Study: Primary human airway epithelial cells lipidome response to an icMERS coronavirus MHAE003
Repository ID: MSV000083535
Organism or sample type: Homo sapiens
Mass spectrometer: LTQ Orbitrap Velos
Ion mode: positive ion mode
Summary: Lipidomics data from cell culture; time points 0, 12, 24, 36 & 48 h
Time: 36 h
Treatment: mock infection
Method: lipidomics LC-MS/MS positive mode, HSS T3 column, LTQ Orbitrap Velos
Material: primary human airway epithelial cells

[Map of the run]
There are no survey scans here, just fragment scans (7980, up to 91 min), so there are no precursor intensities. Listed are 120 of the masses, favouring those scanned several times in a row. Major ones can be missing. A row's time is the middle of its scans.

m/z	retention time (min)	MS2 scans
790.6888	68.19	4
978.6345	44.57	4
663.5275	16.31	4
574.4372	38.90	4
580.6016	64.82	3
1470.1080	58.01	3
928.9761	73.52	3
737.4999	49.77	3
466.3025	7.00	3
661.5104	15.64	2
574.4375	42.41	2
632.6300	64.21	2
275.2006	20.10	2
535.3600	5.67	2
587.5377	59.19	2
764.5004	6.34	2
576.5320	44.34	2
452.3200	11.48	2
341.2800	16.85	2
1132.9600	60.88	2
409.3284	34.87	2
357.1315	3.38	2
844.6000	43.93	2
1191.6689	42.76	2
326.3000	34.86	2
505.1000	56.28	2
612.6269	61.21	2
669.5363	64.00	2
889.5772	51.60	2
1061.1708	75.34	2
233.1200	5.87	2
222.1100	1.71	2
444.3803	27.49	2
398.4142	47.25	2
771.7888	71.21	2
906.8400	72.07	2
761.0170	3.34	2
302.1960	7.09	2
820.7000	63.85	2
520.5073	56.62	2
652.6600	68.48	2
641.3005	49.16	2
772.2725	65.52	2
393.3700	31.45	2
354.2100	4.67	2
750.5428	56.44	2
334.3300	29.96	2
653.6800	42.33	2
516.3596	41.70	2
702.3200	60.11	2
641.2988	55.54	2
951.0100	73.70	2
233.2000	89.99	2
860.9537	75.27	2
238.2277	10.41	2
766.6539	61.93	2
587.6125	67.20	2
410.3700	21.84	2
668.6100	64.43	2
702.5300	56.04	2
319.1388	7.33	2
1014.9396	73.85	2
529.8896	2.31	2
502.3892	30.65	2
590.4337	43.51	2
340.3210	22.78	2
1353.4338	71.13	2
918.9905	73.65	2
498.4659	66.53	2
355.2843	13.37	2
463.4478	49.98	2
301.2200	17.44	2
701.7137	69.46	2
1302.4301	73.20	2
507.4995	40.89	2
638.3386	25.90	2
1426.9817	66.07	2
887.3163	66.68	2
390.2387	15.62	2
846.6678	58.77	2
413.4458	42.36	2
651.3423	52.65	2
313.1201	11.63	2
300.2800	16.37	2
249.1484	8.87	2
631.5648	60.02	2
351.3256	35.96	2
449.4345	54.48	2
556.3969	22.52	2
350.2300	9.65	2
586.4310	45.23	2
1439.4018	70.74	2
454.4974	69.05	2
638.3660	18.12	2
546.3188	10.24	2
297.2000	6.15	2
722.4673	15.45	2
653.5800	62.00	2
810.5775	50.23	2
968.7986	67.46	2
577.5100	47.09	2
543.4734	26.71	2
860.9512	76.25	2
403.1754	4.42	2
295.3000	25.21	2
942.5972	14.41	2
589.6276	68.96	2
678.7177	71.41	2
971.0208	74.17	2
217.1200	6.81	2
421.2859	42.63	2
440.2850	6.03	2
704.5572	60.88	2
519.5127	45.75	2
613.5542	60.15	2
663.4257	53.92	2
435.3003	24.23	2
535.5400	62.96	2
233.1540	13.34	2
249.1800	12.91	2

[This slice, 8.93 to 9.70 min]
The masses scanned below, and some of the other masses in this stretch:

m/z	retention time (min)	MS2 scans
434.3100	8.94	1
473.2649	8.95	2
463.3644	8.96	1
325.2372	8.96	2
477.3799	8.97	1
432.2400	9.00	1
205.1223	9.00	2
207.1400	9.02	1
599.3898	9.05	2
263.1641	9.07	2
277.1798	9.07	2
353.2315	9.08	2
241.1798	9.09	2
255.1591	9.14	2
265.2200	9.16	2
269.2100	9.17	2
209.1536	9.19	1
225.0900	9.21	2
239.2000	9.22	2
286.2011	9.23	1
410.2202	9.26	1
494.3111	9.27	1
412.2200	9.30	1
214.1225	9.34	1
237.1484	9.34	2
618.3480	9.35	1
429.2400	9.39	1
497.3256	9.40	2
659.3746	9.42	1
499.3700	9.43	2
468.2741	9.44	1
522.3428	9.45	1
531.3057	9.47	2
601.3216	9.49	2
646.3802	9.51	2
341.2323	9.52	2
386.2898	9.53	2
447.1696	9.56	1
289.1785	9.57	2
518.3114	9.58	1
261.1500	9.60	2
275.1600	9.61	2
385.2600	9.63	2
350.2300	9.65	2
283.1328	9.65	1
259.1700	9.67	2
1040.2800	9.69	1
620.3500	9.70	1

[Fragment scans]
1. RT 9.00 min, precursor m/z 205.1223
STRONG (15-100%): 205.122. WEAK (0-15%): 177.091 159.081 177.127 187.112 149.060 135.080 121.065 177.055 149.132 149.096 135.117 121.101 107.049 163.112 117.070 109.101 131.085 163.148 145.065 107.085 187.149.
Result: Ion formula C13H17O2+; adduct and structure open.
Peak formulas, by exact mass: 205.122 C13H17O2+ precursor; 187.112 C13H15O+ (loss of H2O); 177.127 C12H17O+ (loss of CO); 177.091 C11H13O2+ (loss of C2H4); 163.112 C11H15O+ (loss of C2H2O); 159.081 C11H11O+ (loss of C2H6O); 149.132 C11H17+ (loss of C2O2); 149.096 C10H13O+ (loss of C3H4O); 149.060 C9H9O2+ (loss of C4H8); 145.065 C10H9O+ (loss of C3H8O); 135.117 C10H15+ (loss of C3H2O2); 135.080 C9H11O+ (loss of C4H6O); 131.085 C10H11+ (loss of C3H6O2); 121.101 C9H13+ (loss of C4H4O2); 121.065 C8H9O+ (loss of C5H8O); 117.070 C9H9+ (loss of C4H8O2); 109.101 C8H13+ (loss of C5H4O2); 107.085 C8H11+ (loss of C5H6O2); 107.049 C7H7O+ (loss of C6H10O)

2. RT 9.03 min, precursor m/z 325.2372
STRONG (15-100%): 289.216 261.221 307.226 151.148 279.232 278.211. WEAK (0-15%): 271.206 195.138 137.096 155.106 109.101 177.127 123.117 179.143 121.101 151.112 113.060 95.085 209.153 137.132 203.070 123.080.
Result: C19H33O4+; most likely C19H32O4 as [M+H]+. No structure assigned.
Peak formulas, by exact mass: 307.226 C19H31O3+ (loss of H2O); 289.216 C19H29O2+ (loss of 2 H2O); 279.232 C18H31O2+ (loss of CH2O2); 271.206 C19H27O+ (loss of 3 H2O); 261.221 C18H29O+ (loss of CH2O2 + H2O); 209.153 C13H21O2+ (loss of C6H12O2); 195.138 C12H19O2+ (loss of C7H14O2); 179.143 C12H19O+ (loss of C7H14O3); 177.127 C12H17O+ (loss of C7H16O3); 155.106 C9H15O2+ (loss of C10H18O2); 151.148 C11H19+ (loss of C8H14O4); 151.112 C10H15O+ (loss of C9H18O3); 137.096 C9H13O+ (loss of C10H20O3); 123.117 C9H15+; 121.101 C9H13+; 113.060 C6H9O2+; 109.101 C8H13+; 95.085 C7H11+

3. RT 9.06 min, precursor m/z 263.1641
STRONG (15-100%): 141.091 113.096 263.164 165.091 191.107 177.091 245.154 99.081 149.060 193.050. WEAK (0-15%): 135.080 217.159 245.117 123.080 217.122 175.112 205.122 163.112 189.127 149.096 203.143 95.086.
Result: C16H23O3+; most likely C16H22O3 as [M+H]+. No structure assigned.
Peak formulas, by exact mass: 263.164 C16H23O3+ precursor; 245.154 C16H21O2+ (loss of H2O); 217.159 C15H21O+ (loss of CH2O2); 217.122 C14H17O2+ (loss of C2H6O); 205.122 C13H17O2+ (loss of C3H6O); 203.143 C14H19O+ (loss of C2H4O2); 191.107 C12H15O2+ (loss of C4H8O); 189.127 C13H17O+ (loss of C3H6O2); 177.091 C11H13O2+ (loss of C5H10O); 175.112 C12H15O+ (loss of C4H8O2); 165.091 C10H13O2+ (loss of C6H10O); 163.112 C11H15O+ (loss of C5H8O2); 149.096 C10H13O+ (loss of C6H10O2); 149.060 C9H9O2+ (loss of C7H14O); 141.091 C8H13O2+ (loss of C8H10O); 135.080 C9H11O+ (loss of C7H12O2); 123.080 C8H11O+ (loss of C8H12O2); 113.096 C7H13O+ (loss of C9H10O2); 99.081 C6H11O+ (loss of C10H12O2); 95.086 C7H11+ (loss of C9H12O3)

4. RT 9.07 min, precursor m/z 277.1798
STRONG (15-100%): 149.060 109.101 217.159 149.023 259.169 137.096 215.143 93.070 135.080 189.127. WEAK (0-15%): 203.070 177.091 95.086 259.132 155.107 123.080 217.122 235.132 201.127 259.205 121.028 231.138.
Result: Ion formula C17H25O3+; adduct and structure open.
Peak formulas, by exact mass: 259.169 C17H23O2+ (loss of H2O); 235.132 C14H19O3+ (loss of C3H6); 231.138 C15H19O2+ (loss of C2H6O); 217.159 C15H21O+ (loss of C2H4O2); 217.122 C14H17O2+ (loss of C3H8O); 215.143 C15H19O+ (loss of C2H6O2); 201.127 C14H17O+ (loss of C3H8O2); 189.127 C13H17O+ (loss of C4H8O2); 177.091 C11H13O2+ (loss of C6H12O); 155.107 C9H15O2+ (loss of C8H10O); 149.060 C9H9O2+ (loss of C8H16O); 149.023 C8H5O3+ (loss of C9H20); 137.096 C9H13O+ (loss of C8H12O2); 135.080 C9H11O+ (loss of C8H14O2); 123.080 C8H11O+ (loss of C9H14O2); 121.028 C7H5O2+ (loss of C10H20O); 109.101 C8H13+ (loss of C9H12O3); 95.086 C7H11+ (loss of C10H14O3); 93.070 C7H9+ (loss of C10H16O3)

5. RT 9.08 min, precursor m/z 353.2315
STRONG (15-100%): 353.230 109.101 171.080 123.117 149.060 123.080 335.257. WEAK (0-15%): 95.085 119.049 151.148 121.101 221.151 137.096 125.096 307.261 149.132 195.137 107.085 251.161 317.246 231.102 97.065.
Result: Ion formula C20H33O5+; adduct and structure open.
Peak formulas, by exact mass: 353.230 C20H33O5+ precursor; 195.137 C12H19O2+ (loss of C8H14O3); 171.080 C12H11O+; 151.148 C11H19+; 149.132 C11H17+; 149.060 C9H9O2+; 137.096 C9H13O+; 125.096 C8H13O+; 123.117 C9H15+; 123.080 C8H11O+; 121.101 C9H13+; 119.049 C8H7O+; 109.101 C8H13+; 107.085 C8H11+; 97.065 C6H9O+; 95.085 C7H11+

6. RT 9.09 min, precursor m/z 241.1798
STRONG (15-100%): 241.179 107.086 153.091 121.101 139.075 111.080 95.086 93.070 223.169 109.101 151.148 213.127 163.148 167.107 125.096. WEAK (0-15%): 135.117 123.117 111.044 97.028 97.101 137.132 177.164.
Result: Ion formula C14H25O3+; adduct and structure open.
Peak formulas, by exact mass: 241.179 C14H25O3+ precursor; 223.169 C14H23O2+ (loss of H2O); 177.164 C13H21+ (loss of CH2O2 + H2O); 167.107 C10H15O2+ (loss of C4H10O); 163.148 C12H19+ (loss of C2H6O3); 153.091 C9H13O2+ (loss of C5H12O); 151.148 C11H19+ (loss of C3H6O3); 139.075 C8H11O2+ (loss of C6H14O); 137.132 C10H17+ (loss of C4H8O3); 135.117 C10H15+ (loss of C4H10O3); 125.096 C8H13O+ (loss of C6H12O2); 123.117 C9H15+ (loss of C5H10O3); 121.101 C9H13+ (loss of C5H12O3); 111.080 C7H11O+ (loss of C7H14O2); 111.044 C6H7O2+ (loss of C8H18O); 109.101 C8H13+ (loss of C6H12O3); 107.086 C8H11+ (loss of C6H14O3); 97.101 C7H13+ (loss of C7H12O3); 97.028 C5H5O2+ (loss of C9H20O); 95.086 C7H11+ (loss of C7H14O3); 93.070 C7H9+ (loss of C7H16O3)

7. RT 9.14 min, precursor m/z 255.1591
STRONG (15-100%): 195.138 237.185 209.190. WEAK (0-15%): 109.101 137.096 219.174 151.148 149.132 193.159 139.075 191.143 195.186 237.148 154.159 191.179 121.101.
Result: C14H23O4+; most likely C14H22O4 as [M+H]+. No structure assigned. A better scan would help confirm this.
Peak formulas, by exact mass: 195.138 C12H19O2+ (loss of C2H4O2); 193.159 C13H21O+ (loss of CH2O3); 191.143 C13H19O+ (loss of CH2O2 + H2O); 151.148 C11H19+ (loss of C3H4O4); 149.132 C11H17+ (loss of C3H6O4); 139.075 C8H11O2+ (loss of C6H12O2); 137.096 C9H13O+ (loss of C5H10O3); 109.101 C8H13+ (loss of C6H10O4)

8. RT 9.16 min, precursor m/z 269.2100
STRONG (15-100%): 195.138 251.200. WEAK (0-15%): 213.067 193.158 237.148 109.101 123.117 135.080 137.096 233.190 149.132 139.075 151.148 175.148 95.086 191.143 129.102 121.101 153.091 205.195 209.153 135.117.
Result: Ion formula C16H29O3+; adduct and structure open.
Peak formulas, by exact mass: 251.200 C16H27O2+ (loss of H2O); 233.190 C16H25O+ (loss of 2 H2O); 195.138 C12H19O2+ (loss of C4H10O); 193.158 C13H21O+ (loss of C3H8O2); 191.143 C13H19O+; 175.148 C13H19+; 151.148 C11H19+ (loss of C5H10O3); 149.132 C11H17+ (loss of C5H12O3); 139.075 C8H11O2+ (loss of C8H18O); 137.096 C9H13O+ (loss of C7H16O2); 135.080 C9H11O+; 123.117 C9H15+ (loss of C7H14O3); 121.101 C9H13+ (loss of C7H16O3); 109.101 C8H13+ (loss of C8H16O3); 95.086 C7H11+ (loss of C9H18O3)

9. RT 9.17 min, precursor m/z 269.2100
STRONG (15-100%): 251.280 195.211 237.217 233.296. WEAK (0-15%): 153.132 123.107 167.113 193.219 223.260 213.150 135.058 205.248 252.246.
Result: Ion formula C16H29O3+; adduct and structure open. A better scan would help confirm this. Some main peaks are unassigned, so the spectrum may be mixed.

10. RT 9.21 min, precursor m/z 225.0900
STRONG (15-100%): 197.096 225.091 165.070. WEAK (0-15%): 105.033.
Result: [M+H-H2O]+ of C15H14O3; best candidate, uncertain: methyl 2-hydroxy-2,2-diphenylacetate, COC(=O)C(O)(c1ccccc1)c1ccccc1.
Candidates for C15H14O3 [M+H-H2O]+, with the chance of each: methyl 2-hydroxy-2,2-diphenylacetate, COC(=O)C(O)(c1ccccc1)c1ccccc1: 0.69; not listed: 0.31
Peak formulas, by exact mass: 225.091 C15H13O2+ precursor; 197.096 C14H13O+ (loss of CO); 165.070 C13H9+ (loss of C2H4O2); 105.033 C7H5O+ (loss of C8H8O)

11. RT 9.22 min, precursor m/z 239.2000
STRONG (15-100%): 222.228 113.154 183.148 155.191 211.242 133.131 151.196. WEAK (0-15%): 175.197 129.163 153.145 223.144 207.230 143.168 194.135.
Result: Best ion formula, uncertain: C15H27O2+. A better scan would help confirm this. Some main peaks are unassigned, so the spectrum may be mixed.

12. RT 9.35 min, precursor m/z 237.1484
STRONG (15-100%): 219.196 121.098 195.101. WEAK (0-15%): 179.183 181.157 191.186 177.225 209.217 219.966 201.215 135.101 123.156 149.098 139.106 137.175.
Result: Best ion formula, uncertain: C14H21O3+. A better scan would help confirm this. Some main peaks are unassigned, so the spectrum may be mixed.

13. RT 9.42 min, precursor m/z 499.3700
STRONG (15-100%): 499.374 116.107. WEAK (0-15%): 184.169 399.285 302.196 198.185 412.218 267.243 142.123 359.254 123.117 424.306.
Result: C27H51N2O6+; most likely C27H50N2O6 as [M+H]+. No structure assigned.
Peak formulas, by exact mass: 499.374 C27H51N2O6+ precursor; 399.285 C21H39N2O5+ (loss of C6H12O); 359.254 C18H35N2O5+ (loss of C9H16O); 302.196 C15H28NO5+ (loss of C12H23NO); 267.243 C16H31N2O+; 198.185 C12H24NO+; 184.169 C11H22NO+; 142.123 C8H16NO+; 116.107 C6H14NO+

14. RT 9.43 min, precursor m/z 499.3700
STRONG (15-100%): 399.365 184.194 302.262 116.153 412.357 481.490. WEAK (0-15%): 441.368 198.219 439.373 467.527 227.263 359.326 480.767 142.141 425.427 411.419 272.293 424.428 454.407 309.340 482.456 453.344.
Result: C27H51N2O6+; most likely C27H50N2O6 as [M+H]+. No structure assigned. A better scan would help confirm this.
Peak formulas, by exact mass: 441.368 C25H49N2O4+ (loss of C2H2O2); 359.326 C20H43N2O3+ (loss of C7H8O3); 302.262 C21H34O+•; 272.293 C17H38NO+

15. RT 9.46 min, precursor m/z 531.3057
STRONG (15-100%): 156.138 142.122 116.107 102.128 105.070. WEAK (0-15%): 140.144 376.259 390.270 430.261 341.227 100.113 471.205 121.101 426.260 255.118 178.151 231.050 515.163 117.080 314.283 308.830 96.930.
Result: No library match. Formula candidates: C29H43N2O7+, score 0.13. Low-mass fragments fit 140.144 C9H18N+, 121.101 C9H13+, 105.070 C8H9+, 102.128 C6H16N+, 100.113 C6H14N+.

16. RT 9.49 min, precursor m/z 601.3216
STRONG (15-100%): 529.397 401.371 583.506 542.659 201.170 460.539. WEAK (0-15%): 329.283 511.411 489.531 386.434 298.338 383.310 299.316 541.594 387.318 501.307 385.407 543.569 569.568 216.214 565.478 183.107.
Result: Best ion formula, uncertain: C30H49O12+. A better scan would help confirm this. Some main peaks are unassigned, so the spectrum may be mixed.

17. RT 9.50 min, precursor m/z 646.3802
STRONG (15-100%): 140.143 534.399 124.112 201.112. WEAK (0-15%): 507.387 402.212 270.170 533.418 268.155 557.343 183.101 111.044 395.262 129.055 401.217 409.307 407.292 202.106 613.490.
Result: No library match. Formula: undetermined. Low-mass fragments fit 140.143 C9H18N+, 124.112 C8H14N+.

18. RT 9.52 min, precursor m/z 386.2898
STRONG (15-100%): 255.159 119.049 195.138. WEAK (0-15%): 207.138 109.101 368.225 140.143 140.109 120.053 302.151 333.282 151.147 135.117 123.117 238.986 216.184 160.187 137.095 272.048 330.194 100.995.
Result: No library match. Formula candidates: C21H40NO5+, score 0.65. If C21H40NO5+: assigned ions: 255.159 C14H23O4+, 207.138 C13H19O2+, 195.138 C12H19O2+, 140.143 C9H18N+, 137.095 C9H13O+, 135.117 C10H15+, 123.117 C9H15+, 119.049 C8H7O+, 109.101 C8H13+.

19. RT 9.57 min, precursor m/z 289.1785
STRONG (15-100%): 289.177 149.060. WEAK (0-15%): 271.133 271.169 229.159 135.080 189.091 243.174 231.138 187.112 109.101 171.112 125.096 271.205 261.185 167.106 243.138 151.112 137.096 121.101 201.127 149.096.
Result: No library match. Formula: undetermined. Precursor loses H2O to 271.169, CO to 261.185, CH2O2 to 243.174, C2H4O2 to 229.159. Low-mass fragments fit 149.096 C10H13O+, 121.101 C9H13+, 109.101 C8H13+.

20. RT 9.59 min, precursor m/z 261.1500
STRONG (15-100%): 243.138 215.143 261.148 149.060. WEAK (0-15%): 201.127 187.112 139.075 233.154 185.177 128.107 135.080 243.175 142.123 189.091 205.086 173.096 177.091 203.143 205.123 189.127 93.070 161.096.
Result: Likely calcium adduct ion: CaC13H23N3+.

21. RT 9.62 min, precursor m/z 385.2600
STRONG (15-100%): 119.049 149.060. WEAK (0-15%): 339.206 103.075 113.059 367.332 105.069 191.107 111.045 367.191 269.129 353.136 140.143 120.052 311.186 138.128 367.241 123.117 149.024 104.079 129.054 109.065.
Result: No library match. Formula candidates: C22H33N4O2+, score 0.11. Low-mass fragments fit 111.045 C6H7O2+, 105.069 C8H9+.

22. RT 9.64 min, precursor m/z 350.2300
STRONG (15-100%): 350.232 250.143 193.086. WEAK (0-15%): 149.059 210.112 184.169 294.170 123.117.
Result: C20H32NO4+; most likely C20H31NO4 as [M+H]+. No structure assigned.
Candidates for C20H31NO4 [M+H]+, with the chance of each: CC(=O)c1ccc(OCC(O)CN2C(C)(C)CC(O)CC2(C)C)cc1: 0.15; CC(=O)c1ccccc1OCC(O)CN1C(C)(C)CC(O)CC1(C)C: 0.05; not listed: 0.80
Peak formulas, by exact mass: 350.232 C20H32NO4+ precursor; 250.143 C14H20NO3+ (loss of C6H12O); 210.112 C11H16NO3+ (loss of C9H16O); 193.086 C11H13O3+ (loss of C9H19NO); 184.169 C11H22NO+ (loss of C9H10O3); 149.059 C9H9O2+

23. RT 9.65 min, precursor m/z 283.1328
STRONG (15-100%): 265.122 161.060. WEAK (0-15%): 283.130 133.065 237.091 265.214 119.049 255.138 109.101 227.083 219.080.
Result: Ion formula C18H19O3+; adduct and structure open.
Peak formulas, by exact mass: 283.130 C18H19O3+ precursor; 265.122 C18H17O2+ (loss of H2O); 237.091 C16H13O2+ (loss of C2H6O); 161.060 C10H9O2+ (loss of C8H10O); 133.065 C9H9O+ (loss of C9H10O2); 119.049 C8H7O+ (loss of C10H12O2)

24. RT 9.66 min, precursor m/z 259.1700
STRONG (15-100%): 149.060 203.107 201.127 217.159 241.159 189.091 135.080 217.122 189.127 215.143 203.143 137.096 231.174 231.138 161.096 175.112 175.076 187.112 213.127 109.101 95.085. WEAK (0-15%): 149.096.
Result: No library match. Formula candidates: C17H23O2+, score 0.89. If C17H23O2+: fragment formulas: 241.159 C17H21O+, 231.174 C16H23O+, 231.138 C15H19O2+, 217.159 C15H21O+, 217.122 C14H17O2+, 215.143 C15H19O+, 213.127 C15H17O+, 203.143 C14H19O+, 203.107 C13H15O2+, 201.127 C14H17O+, 189.127 C13H17O+, 189.091 C12H13O2+, 187.112 C13H15O+, 175.112 C12H15O+, 175.076 C11H11O2+, 161.096 C11H13O+, 149.096 C10H13O+, 149.060 C9H9O2+, 137.096 C9H13O+, 135.080 C9H11O+, 109.101 C8H13+, 95.085 C7H11+. Precursor loses H2O to 241.159, CO to 231.174.

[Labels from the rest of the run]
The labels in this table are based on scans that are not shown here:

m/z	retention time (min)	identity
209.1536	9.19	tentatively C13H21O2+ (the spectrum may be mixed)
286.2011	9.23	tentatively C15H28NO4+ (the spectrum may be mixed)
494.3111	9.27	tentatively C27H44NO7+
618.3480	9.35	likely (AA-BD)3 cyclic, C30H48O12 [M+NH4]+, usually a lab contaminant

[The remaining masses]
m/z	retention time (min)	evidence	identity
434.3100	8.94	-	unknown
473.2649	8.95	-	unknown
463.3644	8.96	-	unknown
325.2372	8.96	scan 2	probably C19H32O4 [M+H]+
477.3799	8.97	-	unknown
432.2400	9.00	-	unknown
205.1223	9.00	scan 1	C13H17O2+
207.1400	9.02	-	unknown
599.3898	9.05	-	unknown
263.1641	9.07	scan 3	probably C16H22O3 [M+H]+
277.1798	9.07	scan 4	C17H25O3+
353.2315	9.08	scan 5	C20H33O5+
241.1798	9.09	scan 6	C14H25O3+
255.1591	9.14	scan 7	probably C14H22O4 [M+H]+
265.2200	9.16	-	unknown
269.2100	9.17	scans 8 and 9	C16H29O3+
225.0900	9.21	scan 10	tentatively methyl 2-hydroxy-2,2-diphenylacetate, C15H14O3 [M+H-H2O]+
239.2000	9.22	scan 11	tentatively C15H27O2+ (the spectrum may be mixed)
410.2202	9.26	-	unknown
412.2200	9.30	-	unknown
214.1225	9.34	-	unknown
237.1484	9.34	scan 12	tentatively C14H21O3+ (the spectrum may be mixed)
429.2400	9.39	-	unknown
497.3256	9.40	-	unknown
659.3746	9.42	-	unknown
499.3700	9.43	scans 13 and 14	probably C27H50N2O6 [M+H]+
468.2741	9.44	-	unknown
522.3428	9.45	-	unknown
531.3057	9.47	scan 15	unknown
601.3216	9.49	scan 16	tentatively C30H49O12+ (the spectrum may be mixed)
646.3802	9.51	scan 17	unknown
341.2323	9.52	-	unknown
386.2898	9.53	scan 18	unknown
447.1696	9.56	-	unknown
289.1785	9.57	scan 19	unknown
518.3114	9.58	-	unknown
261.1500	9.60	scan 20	probably a calcium adduct ion
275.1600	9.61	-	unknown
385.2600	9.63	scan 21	unknown
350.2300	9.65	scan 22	probably C20H31NO4 [M+H]+
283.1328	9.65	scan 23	C18H19O3+
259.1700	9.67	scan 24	unknown
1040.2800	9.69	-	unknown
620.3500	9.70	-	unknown